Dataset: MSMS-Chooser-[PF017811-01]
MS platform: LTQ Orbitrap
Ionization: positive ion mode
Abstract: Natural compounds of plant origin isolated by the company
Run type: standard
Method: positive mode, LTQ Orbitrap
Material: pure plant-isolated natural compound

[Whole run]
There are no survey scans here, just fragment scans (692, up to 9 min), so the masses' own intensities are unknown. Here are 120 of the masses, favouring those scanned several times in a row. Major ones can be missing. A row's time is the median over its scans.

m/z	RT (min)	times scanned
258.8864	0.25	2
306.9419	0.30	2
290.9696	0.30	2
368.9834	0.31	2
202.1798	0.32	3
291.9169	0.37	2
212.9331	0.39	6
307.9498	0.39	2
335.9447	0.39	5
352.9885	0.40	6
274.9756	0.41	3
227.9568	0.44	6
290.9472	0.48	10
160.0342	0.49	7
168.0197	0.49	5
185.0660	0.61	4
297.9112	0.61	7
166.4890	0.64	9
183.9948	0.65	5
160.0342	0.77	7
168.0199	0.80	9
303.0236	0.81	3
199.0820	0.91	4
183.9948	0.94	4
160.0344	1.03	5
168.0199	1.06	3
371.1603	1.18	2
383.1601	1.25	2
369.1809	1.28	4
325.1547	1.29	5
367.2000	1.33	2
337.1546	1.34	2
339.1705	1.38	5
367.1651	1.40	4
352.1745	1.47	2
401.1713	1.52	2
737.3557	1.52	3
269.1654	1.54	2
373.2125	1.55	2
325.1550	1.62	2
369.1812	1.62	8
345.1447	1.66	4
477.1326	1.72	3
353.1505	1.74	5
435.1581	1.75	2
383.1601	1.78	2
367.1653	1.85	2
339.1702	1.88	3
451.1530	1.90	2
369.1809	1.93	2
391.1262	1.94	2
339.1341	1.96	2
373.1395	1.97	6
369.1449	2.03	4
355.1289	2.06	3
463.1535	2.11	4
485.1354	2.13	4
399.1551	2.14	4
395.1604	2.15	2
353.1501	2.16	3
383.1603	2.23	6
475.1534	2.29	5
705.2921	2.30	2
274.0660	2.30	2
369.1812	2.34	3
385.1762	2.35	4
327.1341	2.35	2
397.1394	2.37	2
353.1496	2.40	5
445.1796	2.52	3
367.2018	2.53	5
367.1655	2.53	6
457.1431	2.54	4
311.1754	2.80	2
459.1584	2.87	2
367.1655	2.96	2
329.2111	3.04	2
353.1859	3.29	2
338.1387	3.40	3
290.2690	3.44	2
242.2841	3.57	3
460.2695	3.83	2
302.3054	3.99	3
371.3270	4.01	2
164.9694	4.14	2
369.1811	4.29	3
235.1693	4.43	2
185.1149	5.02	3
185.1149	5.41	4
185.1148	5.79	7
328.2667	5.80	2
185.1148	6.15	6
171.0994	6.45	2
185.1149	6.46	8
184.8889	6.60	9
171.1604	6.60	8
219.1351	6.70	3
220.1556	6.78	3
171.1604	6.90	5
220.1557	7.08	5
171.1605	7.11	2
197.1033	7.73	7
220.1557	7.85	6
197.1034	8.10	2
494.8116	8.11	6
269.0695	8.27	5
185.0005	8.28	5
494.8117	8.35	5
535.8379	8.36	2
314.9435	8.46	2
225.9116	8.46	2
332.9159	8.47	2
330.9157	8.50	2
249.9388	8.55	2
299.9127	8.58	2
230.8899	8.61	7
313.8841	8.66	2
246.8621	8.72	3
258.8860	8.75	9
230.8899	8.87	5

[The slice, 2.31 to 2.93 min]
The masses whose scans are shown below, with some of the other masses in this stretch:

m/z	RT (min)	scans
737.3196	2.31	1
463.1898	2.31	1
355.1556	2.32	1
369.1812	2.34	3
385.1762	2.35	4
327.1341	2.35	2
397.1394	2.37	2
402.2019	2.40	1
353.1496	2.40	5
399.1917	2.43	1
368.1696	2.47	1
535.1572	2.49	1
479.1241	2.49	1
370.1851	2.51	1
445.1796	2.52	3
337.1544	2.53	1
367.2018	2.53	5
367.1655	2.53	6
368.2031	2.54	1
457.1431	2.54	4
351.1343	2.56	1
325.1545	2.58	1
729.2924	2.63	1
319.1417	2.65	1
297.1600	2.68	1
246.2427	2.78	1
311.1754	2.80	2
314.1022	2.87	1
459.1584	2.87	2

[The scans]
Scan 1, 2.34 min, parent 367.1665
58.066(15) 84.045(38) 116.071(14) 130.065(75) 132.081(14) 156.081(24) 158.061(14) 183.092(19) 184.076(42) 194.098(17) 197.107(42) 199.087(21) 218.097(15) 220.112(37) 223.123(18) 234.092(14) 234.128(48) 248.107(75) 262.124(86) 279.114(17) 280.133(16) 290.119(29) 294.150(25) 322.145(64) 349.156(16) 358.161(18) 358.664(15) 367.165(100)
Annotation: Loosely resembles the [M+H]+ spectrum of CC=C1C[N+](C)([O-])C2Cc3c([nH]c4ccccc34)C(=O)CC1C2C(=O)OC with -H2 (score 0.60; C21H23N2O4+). Candidate ion formulas, none certain: C21H23N2O4+ 0.26. Precursor loses H2O to 349.156, CH3NO to 322.145. Fragments with one fitting formula: 156.081 C11H10N+, 132.081 C9H10N+, 130.065 C9H8N+, 116.071 C5H10NO2+, 84.045 C4H6NO+. Possible markers: 130.065 (indole methylene), 84.045 (glutamate or glutamine fragment).

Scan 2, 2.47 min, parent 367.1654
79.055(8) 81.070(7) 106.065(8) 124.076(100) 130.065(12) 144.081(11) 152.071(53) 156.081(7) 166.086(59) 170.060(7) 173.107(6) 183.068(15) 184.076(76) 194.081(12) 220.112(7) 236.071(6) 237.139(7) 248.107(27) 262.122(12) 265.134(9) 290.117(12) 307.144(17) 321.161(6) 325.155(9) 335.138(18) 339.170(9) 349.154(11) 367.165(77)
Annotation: Precursor ion composition C21H23N2O4+; no structure assigned.
Peaks: 79.055 C6H7+; 81.070 C6H9+; 106.065 C7H8N+; 124.076 C7H10NO+; 130.065 C9H8N+; 144.081 C10H10N+; 152.071 C8H10NO2+; 156.081 C11H10N+; 166.086 C9H12NO2+; 170.060 C11H8NO+; 173.107 C11H13N2+; 183.068 C12H9NO+•; 184.076 C12H10NO+; 194.081 C10H12NO3+; 220.112 C16H14N+; 236.071 C15H10NO2+; 237.139 C16H17N2+; 248.107 C17H14NO+; 262.122 C18H16NO+; 265.134 C17H17N2O+; 290.117 C19H16NO2+ loss of C2H7NO2; 307.144 C19H19N2O2+ loss of C2H4O2; 321.161 C20H21N2O2+ loss of CH2O2; 325.155 C19H21N2O3+ loss of C2H2O; 335.138 C20H19N2O3+ loss of CH4O; 339.170 C20H23N2O3+ loss of CO; 349.154 C21H21N2O3+ loss of H2O; 367.165 C21H23N2O4+ precursor

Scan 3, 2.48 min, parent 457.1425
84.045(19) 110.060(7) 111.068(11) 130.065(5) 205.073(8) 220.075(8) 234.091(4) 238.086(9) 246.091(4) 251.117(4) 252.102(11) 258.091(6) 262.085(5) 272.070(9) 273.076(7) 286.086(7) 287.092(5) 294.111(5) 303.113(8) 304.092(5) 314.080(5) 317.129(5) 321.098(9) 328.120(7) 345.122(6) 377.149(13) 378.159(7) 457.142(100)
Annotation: C23H25N2O6S+; most likely C23H24N2O6S as [M+H]+. No structure assigned. Confidence 0.72.
Peaks: 84.045 C4H6NO+; 110.060 C6H8NO+; 130.065 C9H8N+; 205.073 C11H11NO3+•; 220.075 C15H10NO+; 234.091 C16H12NO+; 238.086 C15H12NO2+; 246.091 C17H12NO+; 251.117 C16H15N2O+; 252.102 C16H14NO2+; 258.091 C18H12NO+; 262.085 C17H12NO2+; 272.070 C18H10NO2+; 273.076 C15H13O5+; 286.086 C19H12NO2+; 287.092 C16H15O5+; 294.111 C18H16NO3+; 303.113 C19H15N2O2+; 304.092 C20H16OS+•; 314.080 C20H12NO3+; 317.129 C20H17N2O2+; 321.098 C19H15NO4+•; 345.122 C21H17N2O3+; 377.149 C22H21N2O4+ loss of CH4O2S; 378.159 C22H22N2O4+•; 457.142 C23H25N2O6S+ precursor

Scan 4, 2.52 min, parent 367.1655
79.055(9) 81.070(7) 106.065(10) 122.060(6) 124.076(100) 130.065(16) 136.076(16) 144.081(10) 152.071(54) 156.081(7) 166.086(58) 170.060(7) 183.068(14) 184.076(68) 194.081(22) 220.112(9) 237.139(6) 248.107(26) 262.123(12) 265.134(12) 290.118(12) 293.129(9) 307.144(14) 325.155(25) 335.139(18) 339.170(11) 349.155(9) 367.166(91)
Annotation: Precursor ion composition C21H23N2O4+; no structure assigned.
Peaks: 79.055 C6H7+; 81.070 C6H9+; 106.065 C7H8N+; 122.060 C7H8NO+; 124.076 C7H10NO+; 130.065 C9H8N+; 136.076 C8H10NO+; 144.081 C10H10N+; 152.071 C8H10NO2+; 156.081 C11H10N+; 166.086 C9H12NO2+; 170.060 C11H8NO+; 183.068 C12H9NO+•; 184.076 C12H10NO+; 194.081 C10H12NO3+; 220.112 C16H14N+; 237.139 C16H17N2+; 248.107 C17H14NO+; 262.123 C18H16NO+; 265.134 C17H17N2O+; 290.118 C19H16NO2+ loss of C2H7NO2; 293.129 C18H17N2O2+ loss of C3H6O2; 307.144 C19H19N2O2+ loss of C2H4O2; 325.155 C19H21N2O3+ loss of C2H2O; 335.139 C20H19N2O3+ loss of CH4O; 339.170 C20H23N2O3+ loss of CO; 349.155 C21H21N2O3+ loss of H2O; 367.166 C21H23N2O4+ precursor

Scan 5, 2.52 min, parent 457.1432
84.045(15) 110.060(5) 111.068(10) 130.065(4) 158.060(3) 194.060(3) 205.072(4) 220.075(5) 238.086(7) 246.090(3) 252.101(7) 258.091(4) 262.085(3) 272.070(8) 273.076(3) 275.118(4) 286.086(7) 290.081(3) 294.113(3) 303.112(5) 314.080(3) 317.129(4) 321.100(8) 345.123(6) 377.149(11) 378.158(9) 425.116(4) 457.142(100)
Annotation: C23H25N2O6S+; most likely C23H24N2O6S as [M+H]+. No structure assigned. Confidence 0.71.
Peaks: 84.045 C4H6NO+; 110.060 C6H8NO+; 130.065 C9H8N+; 158.060 C10H8NO+; 194.060 C13H8NO+; 205.072 C11H11NO3+•; 220.075 C15H10NO+; 238.086 C15H12NO2+; 246.090 C17H12NO+; 252.101 C16H14NO2+; 258.091 C18H12NO+; 262.085 C17H12NO2+; 272.070 C18H10NO2+; 275.118 C18H15N2O+; 286.086 C19H12NO2+; 290.081 C18H12NO3+; 294.113 C18H16NO3+; 303.112 C19H15N2O2+; 314.080 C20H12NO3+; 317.129 C20H17N2O2+; 321.100 C19H15NO4+•; 345.123 C21H17N2O3+; 377.149 C22H21N2O4+ loss of CH4O2S; 378.158 C22H22N2O4+•; 425.116 C22H21N2O5S+ loss of CH4O; 457.142 C23H25N2O6S+ precursor

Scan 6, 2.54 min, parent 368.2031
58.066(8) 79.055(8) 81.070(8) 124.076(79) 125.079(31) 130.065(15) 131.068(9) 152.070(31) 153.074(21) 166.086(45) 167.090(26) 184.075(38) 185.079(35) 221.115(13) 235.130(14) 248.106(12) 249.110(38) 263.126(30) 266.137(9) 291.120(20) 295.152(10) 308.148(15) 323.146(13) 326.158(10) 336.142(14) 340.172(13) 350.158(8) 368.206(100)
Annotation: Candidate ion formulas, none certain: C14H30N3O8+ 0.09. Precursor loses C2H4 to 340.172, C2H7N to 323.146. Fragments with one fitting formula: 130.065 C9H8N+, 124.076 C7H10NO+, 81.070 C6H9+, 79.055 C6H7+, 58.066 C3H8N+. Possible markers: 130.065 (indole methylene).

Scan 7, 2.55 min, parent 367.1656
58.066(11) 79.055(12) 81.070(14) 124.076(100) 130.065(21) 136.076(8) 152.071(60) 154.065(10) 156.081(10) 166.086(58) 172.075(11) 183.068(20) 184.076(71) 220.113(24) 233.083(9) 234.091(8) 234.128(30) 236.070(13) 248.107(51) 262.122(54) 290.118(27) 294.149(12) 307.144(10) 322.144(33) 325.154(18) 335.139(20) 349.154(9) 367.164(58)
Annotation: Candidate ion formulas, none certain: C21H23N2O4+ 0.89. If right, neutral C21H22N2O4, [M+H]+. If C21H23N2O4+: assigned ions: 349.154 C21H21N2O3+, 335.139 C20H19N2O3+, 325.154 C19H21N2O3+, 322.144 C20H20NO3+, 307.144 C19H19N2O2+, 294.149 C19H20NO2+, 290.118 C19H16NO2+, 262.122 C18H16NO+, 248.107 C17H14NO+, 236.070 C15H10NO2+, 234.128 C17H16N+, 234.091 C16H12NO+, 220.113 C16H14N+, 184.076 C12H10NO+, 172.075 C11H10NO+, 166.086 C9H12NO2+, 156.081 C11H10N+, 154.065 C11H8N+, 152.071 C8H10NO2+, 136.076 C8H10NO+, 130.065 C9H8N+, 124.076 C7H10NO+, 81.070 C6H9+, 79.055 C6H7+, 58.066 C3H8N+. Precursor loses CH4O to 335.139, C2H2O to 325.154, CH3NO to 322.144, C2H4O2 to 307.144.

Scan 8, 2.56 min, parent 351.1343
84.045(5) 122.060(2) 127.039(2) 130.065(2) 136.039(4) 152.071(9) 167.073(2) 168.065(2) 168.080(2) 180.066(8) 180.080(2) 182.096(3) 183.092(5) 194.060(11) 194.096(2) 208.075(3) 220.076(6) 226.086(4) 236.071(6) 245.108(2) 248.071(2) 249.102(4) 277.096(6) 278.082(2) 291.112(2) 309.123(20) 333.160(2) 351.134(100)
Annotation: Candidate ion formulas, none certain: C20H19N2O4+ 0.80. If right, neutral C20H18N2O4, [M+H]+. If C20H19N2O4+: assigned ions: 309.123 C18H17N2O3+, 291.112 C18H15N2O2+, 278.082 C17H12NO3+, 277.096 C17H13N2O2+, 249.102 C16H13N2O+, 248.071 C16H10NO2+, 245.108 C17H13N2+, 236.071 C15H10NO2+, 226.086 C14H12NO2+, 220.076 C15H10NO+, 208.075 C14H10NO+, 194.096 C14H12N+, 194.060 C13H8NO+, 183.092 C12H11N2+, 182.096 C13H12N+, 180.080 C13H10N+, 180.066 C9H10NO3+, 168.080 C12H10N+, 168.065 C8H10NO3+, 152.071 C8H10NO2+, 136.039 C7H6NO2+, 130.065 C9H8N+, 127.039 C6H7O3+, 122.060 C7H8NO+, 84.045 C4H6NO+. Precursor loses C2H2O to 309.123.

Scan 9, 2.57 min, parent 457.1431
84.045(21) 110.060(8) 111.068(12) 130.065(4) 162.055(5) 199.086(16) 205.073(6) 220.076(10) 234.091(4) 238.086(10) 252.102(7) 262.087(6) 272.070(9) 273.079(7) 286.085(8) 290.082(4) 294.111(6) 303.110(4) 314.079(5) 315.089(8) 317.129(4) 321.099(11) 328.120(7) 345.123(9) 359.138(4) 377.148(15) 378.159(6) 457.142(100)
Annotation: C23H25N2O6S+; most likely C23H24N2O6S as [M+H]+. No structure assigned. Confidence 0.70.
Peaks: 84.045 C4H6NO+; 110.060 C6H8NO+; 130.065 C9H8N+; 162.055 C9H8NO2+; 199.086 C12H11N2O+; 205.073 C11H11NO3+•; 220.076 C15H10NO+; 234.091 C16H12NO+; 238.086 C15H12NO2+; 252.102 C16H14NO2+; 262.087 C17H12NO2+; 272.070 C18H10NO2+; 273.079 C12H17O5S+; 286.085 C19H12NO2+; 290.082 C18H12NO3+; 294.111 C15H18O6+•; 303.110 C16H17NO5+•; 314.079 C17H14O6+•; 315.089 C14H19O6S+; 317.129 C20H17N2O2+; 321.099 C19H15NO4+•; 345.123 C21H17N2O3+; 359.138 C22H19N2O3+; 377.148 C22H21N2O4+ loss of CH4O2S; 378.159 C22H22N2O4+•; 457.142 C23H25N2O6S+ precursor

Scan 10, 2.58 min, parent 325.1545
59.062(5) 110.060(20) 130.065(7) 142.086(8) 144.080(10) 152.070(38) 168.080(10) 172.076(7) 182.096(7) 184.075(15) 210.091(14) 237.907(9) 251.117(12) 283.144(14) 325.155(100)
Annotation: Candidate ion formulas, none certain: C19H21N2O3+ 0.90. If right, neutral C19H20N2O3, [M+H]+. If C19H21N2O3+: fragments: 283.144 C17H19N2O2+, 251.117 C16H15N2O+, 210.091 C14H12NO+, 184.075 C12H10NO+, 182.096 C13H12N+, 172.076 C11H10NO+, 168.080 C12H10N+, 152.070 C8H10NO2+, 144.080 C10H10N+, 142.086 C7H12NO2+, 130.065 C9H8N+, 110.060 C6H8NO+. Precursor loses C2H2O to 283.144.

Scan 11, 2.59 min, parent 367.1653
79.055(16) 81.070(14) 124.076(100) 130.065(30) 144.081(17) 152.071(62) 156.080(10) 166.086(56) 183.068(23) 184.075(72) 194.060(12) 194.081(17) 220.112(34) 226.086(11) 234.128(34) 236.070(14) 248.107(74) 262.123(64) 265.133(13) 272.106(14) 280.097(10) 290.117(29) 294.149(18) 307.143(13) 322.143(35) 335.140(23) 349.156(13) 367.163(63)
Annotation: Formula only (level 4): ion C21H23N2O4+; adduct uncertain.
Peaks: 79.055 C6H7+; 81.070 C6H9+; 124.076 C7H10NO+; 130.065 C9H8N+; 144.081 C10H10N+; 152.071 C8H10NO2+; 156.080 C11H10N+; 166.086 C9H12NO2+; 183.068 C12H9NO+•; 184.075 C12H10NO+; 194.060 C13H8NO+; 194.081 C10H12NO3+; 220.112 C16H14N+; 226.086 C14H12NO2+; 234.128 C17H16N+; 236.070 C15H10NO2+; 248.107 C17H14NO+; 262.123 C18H16NO+; 265.133 C17H17N2O+; 272.106 C19H14NO+; 280.097 C17H14NO3+ loss of C4H9NO; 290.117 C19H16NO2+ loss of C2H7NO2; 294.149 C19H20NO2+ loss of C2H3NO2; 307.143 C19H19N2O2+ loss of C2H4O2; 322.143 C20H20NO3+ loss of CH3NO; 335.140 C20H19N2O3+ loss of CH4O; 349.156 C21H21N2O3+ loss of H2O; 367.163 C21H23N2O4+ precursor

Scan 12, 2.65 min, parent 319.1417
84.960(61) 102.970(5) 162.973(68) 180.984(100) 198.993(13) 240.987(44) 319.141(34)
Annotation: Composition C18H20N2NaO2+; not identified further. Another ion of the same compound would help confirm this. Some main peaks are unassigned, so the spectrum may be mixed.

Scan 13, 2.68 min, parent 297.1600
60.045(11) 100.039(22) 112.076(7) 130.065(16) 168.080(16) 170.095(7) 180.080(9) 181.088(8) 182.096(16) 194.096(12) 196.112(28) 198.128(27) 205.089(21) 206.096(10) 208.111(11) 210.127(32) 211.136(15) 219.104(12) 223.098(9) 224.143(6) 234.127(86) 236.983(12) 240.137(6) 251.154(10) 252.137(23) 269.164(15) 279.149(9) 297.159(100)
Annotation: C18H21N2O2+; most likely C18H20N2O2 as [M+H]+. No structure assigned. Confidence 0.93.
Chance of each structure for C18H20N2O2 [M+H]+: C=C1c2[nH]c3ccccc3c2C2C(CC)C1C(O)CN2C=O (in silico) (12%); not listed (88%)
Peaks: 60.045 C2H6NO+; 100.039 C4H6NO2+; 112.076 C6H10NO+; 130.065 C9H8N+; 168.080 C12H10N+; 170.095 C12H12N+; 180.080 C13H10N+; 182.096 C13H12N+; 194.096 C14H12N+; 196.112 C14H14N+; 198.128 C14H16N+ loss of C4H5NO2; 205.089 C15H11N+•; 206.096 C15H12N+ loss of C3H9NO2; 208.111 C15H14N+ loss of C3H7NO2; 210.127 C15H16N+ loss of C3H5NO2; 211.136 C15H17N+•; 219.104 C16H13N+•; 223.098 C15H13NO+•; 224.143 C16H18N+ loss of C2H3NO2; 234.127 C17H16N+ loss of CH5NO2; 240.137 C16H18NO+ loss of C2H3NO; 251.154 C17H19N2+ loss of CH2O2; 252.137 C17H18NO+ loss of CH3NO; 269.164 C17H21N2O+ loss of CO; 279.149 C18H19N2O+ loss of H2O; 297.159 C18H21N2O2+ precursor

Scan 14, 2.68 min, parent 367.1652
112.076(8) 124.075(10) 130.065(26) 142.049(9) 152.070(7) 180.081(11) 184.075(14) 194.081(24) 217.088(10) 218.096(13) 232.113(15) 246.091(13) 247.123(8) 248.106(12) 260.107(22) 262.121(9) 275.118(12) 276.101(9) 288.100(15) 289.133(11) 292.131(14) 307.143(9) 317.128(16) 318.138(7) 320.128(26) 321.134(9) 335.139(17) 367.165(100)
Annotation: Ion C21H23N2O4+; neutral C21H22N2O4, RDBE 12; structure open.
Peaks: 112.076 C6H10NO+; 124.075 C7H10NO+; 130.065 C9H8N+; 142.049 C6H8NO3+; 152.070 C8H10NO2+; 180.081 C13H10N+; 184.075 C12H10NO+; 194.081 C10H12NO3+; 217.088 C16H11N+•; 218.096 C16H12N+; 232.113 C17H14N+; 246.091 C17H12NO+; 247.123 C17H15N2+; 248.106 C17H14NO+; 260.107 C18H14NO+; 262.121 C18H16NO+; 275.118 C18H15N2O+ loss of C3H8O3; 276.101 C18H14NO2+ loss of C3H9NO2; 288.100 C19H14NO2+; 289.133 C19H17N2O+ loss of C2H6O3; 307.143 C19H19N2O2+ loss of C2H4O2; 317.128 C20H17N2O2+; 318.138 C20H18N2O2+•; 320.128 C20H18NO3+ loss of CH5NO; 335.139 C20H19N2O3+ loss of CH4O; 367.165 C21H23N2O4+ precursor

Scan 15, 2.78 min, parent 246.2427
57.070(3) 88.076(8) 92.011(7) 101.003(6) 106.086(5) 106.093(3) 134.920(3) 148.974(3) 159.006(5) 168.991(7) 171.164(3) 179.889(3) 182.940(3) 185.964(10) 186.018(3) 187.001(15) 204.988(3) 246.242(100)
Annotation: Tentative composition C14H32NO2+.

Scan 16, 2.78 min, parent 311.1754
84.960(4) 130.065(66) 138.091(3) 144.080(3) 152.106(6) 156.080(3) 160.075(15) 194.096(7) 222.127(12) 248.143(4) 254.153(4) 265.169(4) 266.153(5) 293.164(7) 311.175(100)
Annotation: Composition C19H23N2O2+; not identified further. Confidence 1.00.
Peaks: 130.065 C9H8N+; 138.091 C8H12NO+; 144.080 C10H10N+; 152.106 C9H14NO+; 156.080 C11H10N+; 160.075 C10H10NO+; 194.096 C14H12N+; 222.127 C16H16N+ loss of C3H7NO2; 248.143 C18H18N+ loss of CH5NO2; 254.153 C17H20NO+ loss of C2H3NO; 265.169 C18H21N2+ loss of CH2O2; 266.153 C18H20NO+ loss of CH3NO; 293.164 C19H21N2O+ loss of H2O; 311.175 C19H23N2O2+ precursor

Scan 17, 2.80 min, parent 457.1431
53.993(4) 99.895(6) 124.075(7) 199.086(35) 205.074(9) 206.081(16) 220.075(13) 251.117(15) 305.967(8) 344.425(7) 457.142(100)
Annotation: Candidate ion formulas, none certain: C23H25N2O6S+ 0.30; C17H26N2NaO11+ 0.09.

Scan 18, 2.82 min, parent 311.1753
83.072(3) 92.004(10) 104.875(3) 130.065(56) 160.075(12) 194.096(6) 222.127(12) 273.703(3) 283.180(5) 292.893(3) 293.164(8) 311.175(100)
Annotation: Composition C19H23N2O2+; not identified further. Confidence 1.00.
Peaks: 130.065 C9H8N+; 160.075 C10H10NO+; 194.096 C14H12N+; 222.127 C16H16N+ loss of C3H7NO2; 283.180 C18H23N2O+ loss of CO; 293.164 C19H21N2O+ loss of H2O; 311.175 C19H23N2O2+ precursor

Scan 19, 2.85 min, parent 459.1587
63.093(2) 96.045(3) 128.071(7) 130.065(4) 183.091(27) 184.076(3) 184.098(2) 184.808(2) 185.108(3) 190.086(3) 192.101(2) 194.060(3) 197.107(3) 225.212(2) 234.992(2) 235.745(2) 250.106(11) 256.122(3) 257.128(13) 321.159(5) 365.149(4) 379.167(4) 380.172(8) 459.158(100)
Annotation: Candidate ion formulas, none certain: C23H27N2O6S+ 0.37. Fragments with one fitting formula: 130.065 C9H8N+, 128.071 C6H10NO2+, 96.045 C5H6NO+.

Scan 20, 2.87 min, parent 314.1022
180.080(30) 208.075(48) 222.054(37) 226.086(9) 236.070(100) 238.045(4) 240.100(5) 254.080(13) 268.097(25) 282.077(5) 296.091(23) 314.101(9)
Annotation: C17H16NO5+; most likely C17H15NO5 as [M+H]+. No structure assigned. Confidence 0.94.
Chance of each structure for C17H15NO5 [M+H]+: 2-[2-(3-formamidophenoxy)phenyl]-3-methoxyprop-2-enoic acid, COC=C(C(=O)O)c1ccccc1Oc1cccc(NC=O)c1 (18%); 4b,9b-dihydroxy-7,9-dimethoxy-5H-indeno[1,2-b]indol-10-one, COc1cc2c(c(OC)c1)C1(O)C(=O)c3ccccc3C1(O)N2 (4%); not listed (78%)
Peaks: 180.080 C13H10N+; 208.075 C14H10NO+; 222.054 C14H8NO2+ loss of C3H8O3; 226.086 C14H12NO2+ loss of C3H4O3; 236.070 C15H10NO2+ loss of C2H6O3; 254.080 C15H12NO3+ loss of C2H4O2; 268.097 C16H14NO3+ loss of CH2O2; 282.077 C16H12NO4+ loss of CH4O; 296.091 C17H14NO4+ loss of H2O; 314.101 C17H16NO5+ precursor

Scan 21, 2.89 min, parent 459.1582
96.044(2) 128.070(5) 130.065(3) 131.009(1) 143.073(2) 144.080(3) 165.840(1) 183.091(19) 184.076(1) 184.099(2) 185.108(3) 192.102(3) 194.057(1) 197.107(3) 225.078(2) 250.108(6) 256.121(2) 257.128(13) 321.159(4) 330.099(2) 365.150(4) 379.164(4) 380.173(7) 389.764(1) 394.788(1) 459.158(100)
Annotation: Candidate ion formulas, none certain: C23H27N2O6S+ 0.42. Fragments with one fitting formula: 144.080 C10H10N+, 130.065 C9H8N+, 96.044 C5H6NO+. Possible markers: 130.065 (indole methylene).

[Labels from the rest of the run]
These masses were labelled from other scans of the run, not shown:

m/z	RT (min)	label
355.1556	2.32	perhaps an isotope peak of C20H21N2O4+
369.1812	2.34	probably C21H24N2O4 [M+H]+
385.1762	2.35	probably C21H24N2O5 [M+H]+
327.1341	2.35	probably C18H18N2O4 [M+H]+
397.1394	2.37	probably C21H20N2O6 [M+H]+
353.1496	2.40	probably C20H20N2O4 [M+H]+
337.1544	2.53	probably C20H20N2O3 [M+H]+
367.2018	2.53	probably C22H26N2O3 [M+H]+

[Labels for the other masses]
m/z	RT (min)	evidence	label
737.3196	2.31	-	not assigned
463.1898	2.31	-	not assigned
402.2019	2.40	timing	probably [M+NH4]+ of the molecule that gives 385.1762 (C21H24N2O5)
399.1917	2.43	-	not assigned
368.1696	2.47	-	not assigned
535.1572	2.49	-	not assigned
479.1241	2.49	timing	probably [M+Na]+ of the molecule that gives 457.1431 (C23H24N2O6S)
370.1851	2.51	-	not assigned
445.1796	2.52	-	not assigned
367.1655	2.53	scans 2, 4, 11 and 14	C21H23N2O4+
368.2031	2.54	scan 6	not assigned
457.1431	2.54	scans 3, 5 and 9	probably C23H24N2O6S [M+H]+
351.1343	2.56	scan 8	not assigned
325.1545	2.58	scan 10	not assigned
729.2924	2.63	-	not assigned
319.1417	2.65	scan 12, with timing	probably [M+Na]+ of the molecule that gives 297.1600 (C18H20N2O2)
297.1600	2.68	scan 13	probably C18H20N2O2 [M+H]+
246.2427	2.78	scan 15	tentatively C14H32NO2+
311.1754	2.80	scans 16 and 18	C19H23N2O2+
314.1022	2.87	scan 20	probably C17H15NO5 [M+H]+
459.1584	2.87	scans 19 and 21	not assigned

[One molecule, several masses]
- At 2.35 min, 2 masses probably come from one molecule, C21H24N2O5: 385.1762 [M+H]+ and 402.2019 [M+NH4]+.
- At 2.54 min, 2 masses probably come from one molecule, C23H24N2O6S: 457.1431 [M+H]+ and 479.1241 [M+Na]+.
- At 2.68 min, 2 masses probably come from one molecule, C18H20N2O2: 297.1600 [M+H]+ and 319.1417 [M+Na]+.